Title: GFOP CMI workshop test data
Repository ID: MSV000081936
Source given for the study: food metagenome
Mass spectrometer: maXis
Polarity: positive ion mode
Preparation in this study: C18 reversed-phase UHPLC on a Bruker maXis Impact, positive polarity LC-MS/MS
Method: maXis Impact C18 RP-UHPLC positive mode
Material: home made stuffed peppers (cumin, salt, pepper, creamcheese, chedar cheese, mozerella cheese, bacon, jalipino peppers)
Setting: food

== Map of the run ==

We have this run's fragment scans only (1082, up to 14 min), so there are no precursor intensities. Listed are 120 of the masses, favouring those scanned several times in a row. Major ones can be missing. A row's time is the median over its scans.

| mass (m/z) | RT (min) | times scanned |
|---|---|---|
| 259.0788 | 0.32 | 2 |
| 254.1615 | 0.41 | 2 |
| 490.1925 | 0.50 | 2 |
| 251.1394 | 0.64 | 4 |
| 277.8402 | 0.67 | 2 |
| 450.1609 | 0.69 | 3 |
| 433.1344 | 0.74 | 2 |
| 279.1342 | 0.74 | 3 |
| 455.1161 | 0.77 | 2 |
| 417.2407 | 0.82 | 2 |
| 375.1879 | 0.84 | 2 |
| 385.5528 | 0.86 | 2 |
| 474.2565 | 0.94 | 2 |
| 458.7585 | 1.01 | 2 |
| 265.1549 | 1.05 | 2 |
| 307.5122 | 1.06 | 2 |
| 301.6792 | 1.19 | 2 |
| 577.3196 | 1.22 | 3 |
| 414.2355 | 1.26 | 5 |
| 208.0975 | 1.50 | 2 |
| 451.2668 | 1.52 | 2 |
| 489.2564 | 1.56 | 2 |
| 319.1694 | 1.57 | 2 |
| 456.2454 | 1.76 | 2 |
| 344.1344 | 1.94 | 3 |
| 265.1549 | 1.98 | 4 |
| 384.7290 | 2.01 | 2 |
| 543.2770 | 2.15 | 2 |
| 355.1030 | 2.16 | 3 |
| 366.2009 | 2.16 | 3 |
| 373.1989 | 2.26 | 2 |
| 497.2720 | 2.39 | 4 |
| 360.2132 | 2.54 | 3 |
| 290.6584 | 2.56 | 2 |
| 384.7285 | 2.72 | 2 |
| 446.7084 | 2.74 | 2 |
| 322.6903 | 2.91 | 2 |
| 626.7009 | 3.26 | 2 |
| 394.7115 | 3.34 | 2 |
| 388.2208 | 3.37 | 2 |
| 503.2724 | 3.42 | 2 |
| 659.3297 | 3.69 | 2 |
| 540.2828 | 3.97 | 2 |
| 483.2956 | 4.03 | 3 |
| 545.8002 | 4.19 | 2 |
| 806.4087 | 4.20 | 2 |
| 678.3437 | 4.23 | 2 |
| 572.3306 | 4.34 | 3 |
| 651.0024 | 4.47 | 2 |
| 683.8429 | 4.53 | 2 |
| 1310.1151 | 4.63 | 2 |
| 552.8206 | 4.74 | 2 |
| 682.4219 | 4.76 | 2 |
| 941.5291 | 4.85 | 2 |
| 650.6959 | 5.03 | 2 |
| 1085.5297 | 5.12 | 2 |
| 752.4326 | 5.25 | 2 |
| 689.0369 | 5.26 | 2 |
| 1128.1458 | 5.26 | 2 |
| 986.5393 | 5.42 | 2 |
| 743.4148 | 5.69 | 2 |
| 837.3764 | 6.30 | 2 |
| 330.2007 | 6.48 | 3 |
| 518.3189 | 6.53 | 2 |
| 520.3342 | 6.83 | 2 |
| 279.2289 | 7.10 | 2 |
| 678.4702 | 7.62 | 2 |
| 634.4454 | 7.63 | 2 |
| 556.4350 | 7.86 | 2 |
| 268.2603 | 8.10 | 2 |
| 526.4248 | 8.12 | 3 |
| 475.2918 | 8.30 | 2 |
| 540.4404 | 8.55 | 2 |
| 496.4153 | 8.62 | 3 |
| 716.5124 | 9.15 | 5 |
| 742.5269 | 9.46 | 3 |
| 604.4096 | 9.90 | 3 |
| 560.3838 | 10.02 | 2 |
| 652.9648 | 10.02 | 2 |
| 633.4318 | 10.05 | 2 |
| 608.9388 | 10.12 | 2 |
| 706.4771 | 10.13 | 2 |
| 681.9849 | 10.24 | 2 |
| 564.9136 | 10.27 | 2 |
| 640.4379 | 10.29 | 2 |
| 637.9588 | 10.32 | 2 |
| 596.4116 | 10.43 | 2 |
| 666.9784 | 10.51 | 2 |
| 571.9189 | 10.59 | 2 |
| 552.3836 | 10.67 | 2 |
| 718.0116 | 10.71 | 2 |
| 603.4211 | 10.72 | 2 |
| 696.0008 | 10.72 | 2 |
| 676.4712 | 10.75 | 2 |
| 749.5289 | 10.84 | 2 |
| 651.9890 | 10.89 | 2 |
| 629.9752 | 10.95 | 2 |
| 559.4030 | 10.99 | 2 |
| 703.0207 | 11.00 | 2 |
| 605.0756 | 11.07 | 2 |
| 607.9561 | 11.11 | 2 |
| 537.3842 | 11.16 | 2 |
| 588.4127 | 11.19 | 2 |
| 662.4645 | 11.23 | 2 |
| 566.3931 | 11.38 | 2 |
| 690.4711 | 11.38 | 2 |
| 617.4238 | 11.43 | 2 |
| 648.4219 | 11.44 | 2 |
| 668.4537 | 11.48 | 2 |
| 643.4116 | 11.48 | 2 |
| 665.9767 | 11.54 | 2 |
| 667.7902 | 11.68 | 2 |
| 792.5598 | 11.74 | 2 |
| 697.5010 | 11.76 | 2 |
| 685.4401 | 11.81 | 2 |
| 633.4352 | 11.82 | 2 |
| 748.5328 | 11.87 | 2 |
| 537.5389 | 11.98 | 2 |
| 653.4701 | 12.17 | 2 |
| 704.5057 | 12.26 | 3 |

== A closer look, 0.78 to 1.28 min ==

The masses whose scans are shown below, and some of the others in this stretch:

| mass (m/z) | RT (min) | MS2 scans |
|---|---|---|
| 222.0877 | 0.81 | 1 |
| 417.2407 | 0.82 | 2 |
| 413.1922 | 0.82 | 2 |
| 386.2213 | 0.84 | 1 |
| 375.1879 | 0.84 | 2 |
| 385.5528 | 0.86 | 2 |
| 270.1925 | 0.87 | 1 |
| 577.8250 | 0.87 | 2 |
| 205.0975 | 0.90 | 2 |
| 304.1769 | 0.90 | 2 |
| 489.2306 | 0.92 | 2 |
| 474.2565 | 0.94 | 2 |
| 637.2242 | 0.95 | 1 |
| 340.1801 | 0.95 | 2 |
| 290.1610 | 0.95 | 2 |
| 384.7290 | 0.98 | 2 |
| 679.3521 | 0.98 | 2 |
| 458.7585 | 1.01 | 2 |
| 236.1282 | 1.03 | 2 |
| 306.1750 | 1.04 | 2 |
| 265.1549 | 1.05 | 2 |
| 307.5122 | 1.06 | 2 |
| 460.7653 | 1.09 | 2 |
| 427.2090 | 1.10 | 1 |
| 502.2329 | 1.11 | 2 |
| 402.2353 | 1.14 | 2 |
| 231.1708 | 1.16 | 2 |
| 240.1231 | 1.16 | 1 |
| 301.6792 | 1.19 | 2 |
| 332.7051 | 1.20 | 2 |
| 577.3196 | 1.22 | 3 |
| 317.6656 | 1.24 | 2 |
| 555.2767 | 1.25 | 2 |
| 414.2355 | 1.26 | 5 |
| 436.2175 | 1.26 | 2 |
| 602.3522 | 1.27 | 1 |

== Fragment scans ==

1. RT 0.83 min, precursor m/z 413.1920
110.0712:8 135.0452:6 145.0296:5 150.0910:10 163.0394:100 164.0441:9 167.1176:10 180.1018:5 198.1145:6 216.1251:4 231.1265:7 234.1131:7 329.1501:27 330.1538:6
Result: Likely formula C19H28N2O8 ([M+H]+, ion C19H29N2O8+).
Structure candidates for C19H28N2O8 [M+H]+, most likely first: O=C(C=Cc1ccc(O)c(O)c1)NCCCCNCC(=O)C(O)C(O)C(O)CO (in silico): 0.17; something else: 0.83
Peak assignments: 135.0452: C8H7O2+; 145.0296: C9H5O2+; 150.0910: C9H12NO+; 163.0394: C9H7O3+; 167.1176: C9H15N2O+; 180.1018: C10H14NO2+; 198.1145: C10H16NO3+; 216.1251: C10H18NO4+; 234.1131: C13H16NO3+; 329.1501: C18H21N2O4+

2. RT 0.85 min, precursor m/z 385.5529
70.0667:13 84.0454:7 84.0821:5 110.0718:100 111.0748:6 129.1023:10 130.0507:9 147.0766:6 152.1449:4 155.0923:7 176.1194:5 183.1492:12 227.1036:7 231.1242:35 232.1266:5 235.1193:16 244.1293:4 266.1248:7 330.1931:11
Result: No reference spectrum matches. No formula scored well. By mass alone: 84.0454 C4H6NO+, 70.0667 C4H8N+.

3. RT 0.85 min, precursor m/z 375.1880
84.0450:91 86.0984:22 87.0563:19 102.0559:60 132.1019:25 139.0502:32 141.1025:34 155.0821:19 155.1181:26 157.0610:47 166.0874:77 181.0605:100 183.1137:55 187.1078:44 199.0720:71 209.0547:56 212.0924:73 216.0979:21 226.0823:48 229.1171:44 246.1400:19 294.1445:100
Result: Tentatively Glu-Asn-Leu, CC(C)CC(NC(=O)C(CC(N)=O)NC(=O)C(N)CCC(=O)O)C(=O)O or a related isomer (C15H26N4O7, [M+H]+).
Structure candidates for C15H26N4O7 [M+H]+, most likely first: Glu-Asn-Leu, CC(C)CC(NC(=O)C(CC(N)=O)NC(=O)C(N)CCC(=O)O)C(=O)O: 0.21; Glu-Asn-Ile, CCC(C)C(NC(=O)C(CC(N)=O)NC(=O)C(N)CCC(=O)O)C(=O)O: 0.07; something else: 0.72
Peak assignments: 84.0450: C4H6NO+; 87.0563: C3H7N2O+; 102.0559: C4H8NO2+; 132.1019: C6H14NO2+; 139.0502: C6H7N2O2+; 141.1025: C7H13N2O+; 155.0821: C7H11N2O2+; 155.1181: C8H15N2O+; 157.0610: C6H9N2O3+; 166.0874: C9H12NO2+; 181.0605: C8H9N2O3+; 183.1137: C9H15N2O2+; 187.1078: C8H15N2O3+; 199.0720: C8H11N2O4+; 212.0924: C10H14NO4+; 216.0979: C8H14N3O4+; 226.0823: C9H12N3O4+; 229.1171: C10H17N2O4+; 294.1445: C14H20N3O4+

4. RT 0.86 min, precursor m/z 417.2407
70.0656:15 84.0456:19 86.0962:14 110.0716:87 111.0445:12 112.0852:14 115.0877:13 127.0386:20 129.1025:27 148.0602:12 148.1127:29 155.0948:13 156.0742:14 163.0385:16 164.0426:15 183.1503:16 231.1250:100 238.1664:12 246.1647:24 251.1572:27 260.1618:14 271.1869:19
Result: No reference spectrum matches. No formula scored well. By mass alone: 148.1127 C10H14N+, 115.0877 C5H11N2O+, 86.0962 C5H12N+, 84.0456 C4H6NO+, 70.0656 C4H8N+. Commonly read as 84.0456 (glutamate or glutamine fragment), though other structures fit.

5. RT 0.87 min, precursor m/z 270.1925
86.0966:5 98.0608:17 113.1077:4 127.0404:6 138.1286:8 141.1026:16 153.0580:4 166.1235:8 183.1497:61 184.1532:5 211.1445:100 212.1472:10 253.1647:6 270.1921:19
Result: Likely formula C12H23N5O2 ([M+H]+, ion C12H24N5O2+). Class: Carboxylic acids and derivatives.
Structure candidates for C12H23N5O2 [M+H]+, most likely first: cyclo(L-Leu-Arg), CC(C)CC1NC(=O)C(CCCNC(=N)N)NC1=O: 0.44; CCC(C)C1NC(=O)C(CCCNC(=N)N)NC1=O (in silico): 0.07; something else: 0.49
Peak assignments: 86.0966: C5H12N+; 98.0608: C5H8NO+; 113.1077: C6H13N2+; 138.1286: C9H16N+; 141.1026: C7H13N2O+; 166.1235: C10H16NO+; 183.1497: C10H19N2O+ loss of C2H5N3O; 211.1445: C11H19N2O2+ loss of CH5N3; 253.1647: C12H21N4O2+ loss of NH3; 270.1921: C12H24N5O2+ precursor

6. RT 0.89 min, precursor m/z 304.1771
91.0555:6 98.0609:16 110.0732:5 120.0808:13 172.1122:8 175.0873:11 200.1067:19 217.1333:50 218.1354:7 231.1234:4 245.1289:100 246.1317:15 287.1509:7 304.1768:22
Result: Likely N=C(N)NCCCC1NC(=O)C(Cc2ccccc2)NC1=O or a close isomer (C15H21N5O2, [M+H]+).
Peak assignments: 91.0555: C7H7+; 98.0609: C5H8NO+; 120.0808: C8H10N+; 172.1122: C12H14N+; 175.0873: C10H11N2O+; 200.1067: C13H14NO+; 217.1333: C13H17N2O+ loss of C2H5N3O; 231.1234: C12H15N4O+ loss of C3H7NO; 245.1289: C14H17N2O2+ loss of CH5N3; 287.1509: C15H19N4O2+ loss of NH3; 304.1768: C15H22N5O2+ precursor

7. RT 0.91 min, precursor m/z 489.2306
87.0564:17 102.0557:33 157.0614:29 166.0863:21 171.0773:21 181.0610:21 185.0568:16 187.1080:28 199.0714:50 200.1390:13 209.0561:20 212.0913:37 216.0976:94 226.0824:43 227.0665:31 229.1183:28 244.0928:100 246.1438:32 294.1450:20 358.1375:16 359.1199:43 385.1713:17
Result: Tentatively CCC(C)C(NC(=O)C(CC(N)=O)NC(=O)C(CCC(=O)O)NC(=O)C(N)CC(N)=O)C(=O)O or a related isomer (C19H32N6O9, [M+H]+).
Structure candidates for C19H32N6O9 [M+H]+, most likely first: CCC(C)C(NC(=O)C(CC(N)=O)NC(=O)C(CCC(=O)O)NC(=O)C(N)CC(N)=O)C(=O)O: 0.25; CC(C)CC(NC(=O)C(CC(N)=O)NC(=O)C(CCC(=O)O)NC(=O)C(N)CC(N)=O)C(=O)O (in silico): 0.08; something else: 0.67
Peak assignments: 87.0564: C3H7N2O+; 102.0557: C4H8NO2+; 157.0614: C6H9N2O3+; 166.0863: C9H12NO2+; 171.0773: C7H11N2O3+; 181.0610: C8H9N2O3+; 187.1080: C8H15N2O3+; 200.1390: C9H18N3O2+; 212.0913: C10H14NO4+; 216.0976: C8H14N3O4+; 226.0824: C9H12N3O4+; 244.0928: C9H14N3O5+; 294.1450: C14H20N3O4+; 359.1199: C13H19N4O8+

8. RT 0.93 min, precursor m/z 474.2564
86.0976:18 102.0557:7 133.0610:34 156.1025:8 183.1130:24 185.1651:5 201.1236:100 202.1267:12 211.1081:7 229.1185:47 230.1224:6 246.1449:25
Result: Composition C20H36N5O8+; not identified further.
Peak assignments: 86.0976: C5H12N+; 102.0557: C4H8NO2+; 133.0610: C4H9N2O3+; 156.1025: C8H14NO2+; 183.1130: C9H15N2O2+; 185.1651: C10H21N2O+; 201.1236: C9H17N2O3+; 211.1081: C10H15N2O3+; 229.1185: C10H17N2O4+; 246.1449: C10H20N3O4+

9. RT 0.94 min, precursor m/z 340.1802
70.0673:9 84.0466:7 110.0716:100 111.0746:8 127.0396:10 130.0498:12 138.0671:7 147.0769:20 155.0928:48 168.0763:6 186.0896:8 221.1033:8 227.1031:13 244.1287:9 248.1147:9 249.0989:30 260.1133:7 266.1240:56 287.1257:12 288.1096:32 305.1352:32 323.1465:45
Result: Reads as metal adduct ion.

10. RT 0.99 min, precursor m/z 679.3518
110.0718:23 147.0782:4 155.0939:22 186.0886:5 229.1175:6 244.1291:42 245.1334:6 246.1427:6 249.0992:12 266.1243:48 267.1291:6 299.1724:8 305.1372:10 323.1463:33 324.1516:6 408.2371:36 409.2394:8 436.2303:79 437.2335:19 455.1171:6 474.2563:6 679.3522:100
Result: Likely formula C29H46N10O9 ([M+H]+, ion C29H47N10O9+). Class: Polypeptides.
Structure candidates for C29H46N10O9 [M+H]+, most likely first: CC(C)CC(NC(=O)CNC(=O)C(CCC(N)=O)NC(=O)C(N)Cc1cnc[nH]1)C(=O)N1CCCC1C(=O)NC(CCC(N)=O)C(=O)O: 0.46; CCC(C)C(NC(=O)CNC(=O)C(CCC(N)=O)NC(=O)C(N)Cc1cnc[nH]1)C(=O)N1CCCC1C(=O)NC(CCC(N)=O)C(=O)O (in silico): 0.05; something else: 0.49
Peak assignments: 110.0718: C5H8N3+; 147.0782: C5H11N2O3+; 155.0939: C6H11N4O+; 186.0886: C7H12N3O3+; 679.3522: C29H47N10O9+ precursor

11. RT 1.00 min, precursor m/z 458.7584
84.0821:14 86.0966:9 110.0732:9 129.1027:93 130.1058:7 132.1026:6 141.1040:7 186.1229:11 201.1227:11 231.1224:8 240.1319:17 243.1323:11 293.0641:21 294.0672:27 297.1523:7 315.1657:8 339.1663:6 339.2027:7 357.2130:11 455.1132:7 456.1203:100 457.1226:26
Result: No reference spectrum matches. No formula scored well. By mass alone: 141.1040 C7H13N2O+, 86.0966 C5H12N+, 84.0821 C5H10N+.

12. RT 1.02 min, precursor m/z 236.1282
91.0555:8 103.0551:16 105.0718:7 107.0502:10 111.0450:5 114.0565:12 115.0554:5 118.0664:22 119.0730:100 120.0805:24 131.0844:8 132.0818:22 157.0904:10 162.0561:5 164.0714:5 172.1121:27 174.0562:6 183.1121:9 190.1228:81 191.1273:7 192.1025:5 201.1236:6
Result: Ion C13H18NO3+; neutral C13H17NO3, RDBE 6; structure open.
Peak assignments: 91.0555: C7H7+; 103.0551: C8H7+; 107.0502: C7H7O+; 111.0450: C6H7O2+; 114.0565: C5H8NO2+; 115.0554: C9H7+; 118.0664: C8H8N+; 120.0805: C8H10N+; 131.0844: C10H11+; 132.0818: C9H10N+; 162.0561: C9H8NO2+ loss of C4H10O; 164.0714: C9H10NO2+ loss of C4H8O; 172.1121: C12H14N+ loss of CH2O2 + H2O; 174.0562: C10H8NO2+; 190.1228: C12H16NO+ loss of CH2O2; 192.1025: C11H14NO2+ loss of C2H4O

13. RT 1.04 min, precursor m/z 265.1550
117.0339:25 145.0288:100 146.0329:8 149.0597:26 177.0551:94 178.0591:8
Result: C14H20N2O3, seen as [M+H]+. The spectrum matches Feruloylputrescine, c1(OC)cc(C=CC(=O)NCCCCN)ccc1O (MSI level 2).
Peak assignments: 117.0339: C8H5O+; 145.0288: C9H5O2+; 149.0597: C9H9O2+ (piece *C=Cc1ccc(O)c(OC)c1); 177.0551: C10H9O3+ feruloyl acylium

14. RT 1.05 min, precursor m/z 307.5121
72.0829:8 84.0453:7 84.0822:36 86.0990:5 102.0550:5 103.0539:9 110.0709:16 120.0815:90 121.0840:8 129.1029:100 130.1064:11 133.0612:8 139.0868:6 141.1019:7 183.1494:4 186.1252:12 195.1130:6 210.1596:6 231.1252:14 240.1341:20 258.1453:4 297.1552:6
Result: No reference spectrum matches. No formula scored well. By mass alone: 102.0550 C4H8NO2+, 84.0822 C5H10N+, 84.0453 C4H6NO+. Commonly read as 84.0822 (lysine or pipecolate immonium), though other structures fit.

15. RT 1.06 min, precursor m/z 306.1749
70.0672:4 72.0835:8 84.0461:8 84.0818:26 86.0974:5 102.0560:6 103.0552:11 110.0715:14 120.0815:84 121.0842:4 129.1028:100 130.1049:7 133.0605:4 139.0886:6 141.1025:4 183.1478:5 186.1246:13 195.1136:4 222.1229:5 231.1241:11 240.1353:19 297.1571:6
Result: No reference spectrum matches. No formula scored well. By mass alone: 120.0815 C8H10N+, 103.0552 C8H7+, 102.0560 C4H8NO2+, 84.0818 C5H10N+, 84.0461 C4H6NO+. Commonly read as 120.0815 (phenylalanine immonium), 84.0818 (lysine or pipecolate immonium), though other structures fit.

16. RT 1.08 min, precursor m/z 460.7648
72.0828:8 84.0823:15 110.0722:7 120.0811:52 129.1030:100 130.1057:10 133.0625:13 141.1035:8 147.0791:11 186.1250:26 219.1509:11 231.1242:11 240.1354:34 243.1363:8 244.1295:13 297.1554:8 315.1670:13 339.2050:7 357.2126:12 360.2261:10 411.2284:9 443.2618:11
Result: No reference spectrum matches. No formula scored well. By mass alone: 120.0811 C8H10N+, 84.0823 C5H10N+. Commonly read as 120.0811 (phenylalanine immonium), 84.0823 (lysine or pipecolate immonium), though other structures fit.

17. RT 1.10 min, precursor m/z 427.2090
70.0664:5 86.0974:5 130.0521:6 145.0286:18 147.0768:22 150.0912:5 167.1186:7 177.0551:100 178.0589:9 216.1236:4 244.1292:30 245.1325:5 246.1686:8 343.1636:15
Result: Likely formula C20H30N2O8 ([M+H]+, ion C20H31N2O8+).
Structure candidates for C20H30N2O8 [M+H]+, most likely first: COc1cc(C=CC(=O)NCCCCNCC(=O)C(O)C(O)C(O)CO)ccc1O (in silico): 0.21; something else: 0.79
Peak assignments: 70.0664: C4H8N+; 86.0974: C5H12N+; 145.0286: C9H5O2+; 147.0768: C5H11N2O3+; 150.0912: C9H12NO+; 167.1186: C9H15N2O+; 177.0551: C10H9O3+; 216.1236: C10H18NO4+; 246.1686: C12H24NO4+

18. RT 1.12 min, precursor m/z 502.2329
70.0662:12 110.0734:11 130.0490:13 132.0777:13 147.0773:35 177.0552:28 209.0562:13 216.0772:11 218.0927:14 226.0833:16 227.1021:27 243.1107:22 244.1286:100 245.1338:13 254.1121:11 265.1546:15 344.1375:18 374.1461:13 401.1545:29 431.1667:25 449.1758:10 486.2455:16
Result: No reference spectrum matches. No formula scored well. By mass alone: 70.0662 C4H8N+.

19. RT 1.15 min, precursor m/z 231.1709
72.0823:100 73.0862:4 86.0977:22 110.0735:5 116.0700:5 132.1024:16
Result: Likely formula C11H22N2O3 ([M+H]+, ion C11H23N2O3+). Class: Carboxylic acids and derivatives.
Peak assignments: 72.0823: C4H10N+; 86.0977: C5H12N+; 116.0700: C5H10NO2+; 132.1024: C6H14NO2+ loss of C5H9NO

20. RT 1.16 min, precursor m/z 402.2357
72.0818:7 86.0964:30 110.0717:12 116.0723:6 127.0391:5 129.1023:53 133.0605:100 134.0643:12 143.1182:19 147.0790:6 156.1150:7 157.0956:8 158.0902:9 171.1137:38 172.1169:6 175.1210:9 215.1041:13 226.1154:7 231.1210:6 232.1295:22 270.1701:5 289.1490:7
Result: Likely formula C17H31N5O6 ([M+H]+, ion C17H32N5O6+). Class: Polypeptides.
Structure candidates for C17H31N5O6 [M+H]+, most likely first: CC(C)CC(N)C(=O)NCC(=O)NC(C(=O)NC(CC(N)=O)C(=O)O)C(C)C (in silico): 0.07; CCC(C)C(N)C(=O)NCC(=O)NC(C(=O)NC(CC(N)=O)C(=O)O)C(C)C (in silico): 0.06; something else: 0.87
Peak assignments: 72.0818: C4H10N+; 86.0964: C5H12N+; 110.0717: C5H8N3+; 116.0723: C5H10NO2+; 127.0391: C6H7O3+; 129.1023: C6H13N2O+; 133.0605: C4H9N2O3+; 143.1182: C7H15N2O+; 171.1137: C8H15N2O2+; 215.1041: C9H15N2O4+; 226.1154: C5H16N5O5+; 232.1295: C9H18N3O4+; 289.1490: C11H21N4O5+

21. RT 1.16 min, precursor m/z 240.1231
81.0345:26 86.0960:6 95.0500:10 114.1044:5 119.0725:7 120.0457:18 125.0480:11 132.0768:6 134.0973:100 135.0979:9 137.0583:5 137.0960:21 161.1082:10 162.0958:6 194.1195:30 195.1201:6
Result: Best ion formula, uncertain: C12H18NO4+.
Peak assignments: 81.0345: C5H5O+; 86.0960: C5H12N+; 95.0500: C6H7O+; 120.0457: C7H6NO+; 134.0973: C9H12N+; 137.0960: C9H13O+; 194.1195: C11H16NO2+ loss of CH2O2

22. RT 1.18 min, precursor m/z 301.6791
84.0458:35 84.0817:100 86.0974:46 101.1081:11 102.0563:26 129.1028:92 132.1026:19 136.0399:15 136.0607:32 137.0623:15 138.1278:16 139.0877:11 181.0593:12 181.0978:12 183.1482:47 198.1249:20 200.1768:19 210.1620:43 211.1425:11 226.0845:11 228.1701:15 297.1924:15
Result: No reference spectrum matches. No formula scored well. By mass alone: 101.1081 C5H13N2+, 86.0974 C5H12N+, 84.0817 C5H10N+, 84.0458 C4H6NO+. Commonly read as 86.0974 (leucine or isoleucine immonium), 84.0817 (lysine or pipecolate immonium), 84.0458 (glutamate or glutamine fragment), though other structures fit.

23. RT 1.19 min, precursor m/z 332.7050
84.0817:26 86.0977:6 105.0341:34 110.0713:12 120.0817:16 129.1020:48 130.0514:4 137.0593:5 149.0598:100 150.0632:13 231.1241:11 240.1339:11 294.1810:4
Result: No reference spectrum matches. No formula scored well. By mass alone: 120.0817 C8H10N+, 86.0977 C5H12N+, 84.0817 C5H10N+. Commonly read as 120.0817 (phenylalanine immonium), 84.0817 (lysine or pipecolate immonium), though other structures fit.

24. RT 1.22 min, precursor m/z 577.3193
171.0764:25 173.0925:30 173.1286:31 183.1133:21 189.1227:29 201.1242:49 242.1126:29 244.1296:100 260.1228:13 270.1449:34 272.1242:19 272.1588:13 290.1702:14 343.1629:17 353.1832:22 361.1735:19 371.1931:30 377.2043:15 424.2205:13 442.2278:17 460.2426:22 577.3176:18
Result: Tentatively CC(NC(=O)C(NC(=O)C(CO)NC(=O)C(NC(=O)C(N)C(C)C)C(C)O)C(C)O)C(=O)NC(C(=O)O)C(C)C or a related isomer (C24H44N6O10, [M+H]+).
Peak assignments: 171.0764: C7H11N2O3+; 173.0925: C7H13N2O3+; 173.1286: C8H17N2O2+; 183.1133: C9H15N2O2+; 189.1227: C8H17N2O3+; 201.1242: C9H17N2O3+; 244.1296: C10H18N3O4+; 270.1449: C12H20N3O4+; 272.1242: C11H18N3O5+; 290.1702: C12H24N3O5+; 361.1735: C14H25N4O7+; 377.2043: C15H29N4O7+; 424.2205: C18H34NO10+; 460.2426: C19H34N5O8+; 577.3176: C24H45N6O10+ precursor

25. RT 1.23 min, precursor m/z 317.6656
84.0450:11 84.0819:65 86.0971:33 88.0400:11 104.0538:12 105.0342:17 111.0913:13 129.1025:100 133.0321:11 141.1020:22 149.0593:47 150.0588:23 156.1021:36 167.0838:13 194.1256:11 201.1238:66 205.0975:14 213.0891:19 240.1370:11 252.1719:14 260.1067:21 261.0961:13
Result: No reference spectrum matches. No formula scored well. By mass alone: 88.0400 C3H6NO2+, 86.0971 C5H12N+, 84.0819 C5H10N+, 84.0450 C4H6NO+. Commonly read as 86.0971 (leucine or isoleucine immonium), 84.0819 (lysine or pipecolate immonium), though other structures fit.

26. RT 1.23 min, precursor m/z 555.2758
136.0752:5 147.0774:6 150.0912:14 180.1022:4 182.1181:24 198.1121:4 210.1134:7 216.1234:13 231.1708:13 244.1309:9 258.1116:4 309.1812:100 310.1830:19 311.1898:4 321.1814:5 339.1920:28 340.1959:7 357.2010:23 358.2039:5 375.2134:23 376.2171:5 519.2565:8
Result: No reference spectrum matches. Formula candidates: C27H43N2O8S+, score 0.10. Mass differences fit C6H12O6 to 375.2134, C12H20O10 to 231.1708.

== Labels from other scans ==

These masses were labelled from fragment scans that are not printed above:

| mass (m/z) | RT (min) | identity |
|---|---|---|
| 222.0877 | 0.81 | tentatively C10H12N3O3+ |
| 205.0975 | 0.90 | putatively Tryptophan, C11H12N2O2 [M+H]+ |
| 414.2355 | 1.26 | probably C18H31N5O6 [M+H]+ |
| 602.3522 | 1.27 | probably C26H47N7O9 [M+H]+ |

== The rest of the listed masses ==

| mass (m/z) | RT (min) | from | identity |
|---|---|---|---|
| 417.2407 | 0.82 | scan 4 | unknown |
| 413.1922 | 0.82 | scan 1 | probably C19H28N2O8 [M+H]+ |
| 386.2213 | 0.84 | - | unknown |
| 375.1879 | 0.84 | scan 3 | tentatively Glu-Asn-Leu or an isomer, C15H26N4O7 [M+H]+ |
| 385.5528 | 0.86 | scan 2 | unknown |
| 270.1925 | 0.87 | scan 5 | probably C12H23N5O2 [M+H]+ |
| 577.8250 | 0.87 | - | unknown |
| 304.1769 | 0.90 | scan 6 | likely N=C(N)NCCCC1NC(=O)C(Cc2ccccc2)NC1=O or an isomer, C15H21N5O2 [M+H]+ |
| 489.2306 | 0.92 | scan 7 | tentatively CCC(C)C(NC(=O)C(CC(N)=O)NC(=O)C(CCC(=O)O)NC(=O)C(N)CC(N)=O)C(=O)O or an isomer, C19H32N6O9 [M+H]+ |
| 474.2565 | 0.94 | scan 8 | C20H36N5O8+ |
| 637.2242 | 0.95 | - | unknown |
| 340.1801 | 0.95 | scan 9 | probably a metal adduct ion |
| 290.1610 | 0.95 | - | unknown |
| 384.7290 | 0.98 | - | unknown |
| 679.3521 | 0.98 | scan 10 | probably C29H46N10O9 [M+H]+ |
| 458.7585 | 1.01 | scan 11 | unknown |
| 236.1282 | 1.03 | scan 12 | C13H18NO3+ |
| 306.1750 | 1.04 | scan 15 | unknown |
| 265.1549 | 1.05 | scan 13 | putatively Feruloylputrescine, C14H20N2O3 [M+H]+ |
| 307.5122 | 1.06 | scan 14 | unknown |
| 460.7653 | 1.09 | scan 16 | unknown |
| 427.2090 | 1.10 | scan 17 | probably C20H30N2O8 [M+H]+ |
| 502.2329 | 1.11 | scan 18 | unknown |
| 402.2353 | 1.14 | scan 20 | probably C17H31N5O6 [M+H]+ |
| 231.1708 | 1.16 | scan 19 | probably C11H22N2O3 [M+H]+ |
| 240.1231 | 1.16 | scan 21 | tentatively C12H18NO4+ |
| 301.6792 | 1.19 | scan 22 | unknown |
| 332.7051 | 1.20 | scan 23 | unknown |
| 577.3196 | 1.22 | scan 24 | tentatively CC(NC(=O)C(NC(=O)C(CO)NC(=O)C(NC(=O)C(N)C(C)C)C(C)O)C(C)O)C(=O)NC(C(=O)O)C(C)C or an isomer, C24H44N6O10 [M+H]+ |
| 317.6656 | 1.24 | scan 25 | unknown |
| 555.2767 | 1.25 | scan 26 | unknown |
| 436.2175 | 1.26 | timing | probably [M+Na]+ of the molecule that gives 414.2355 (C18H31N5O6) |

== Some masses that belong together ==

- At 1.26 min, 2 masses probably come from one molecule, C18H31N5O6: 414.2355 [M+H]+ and 436.2175 [M+Na]+.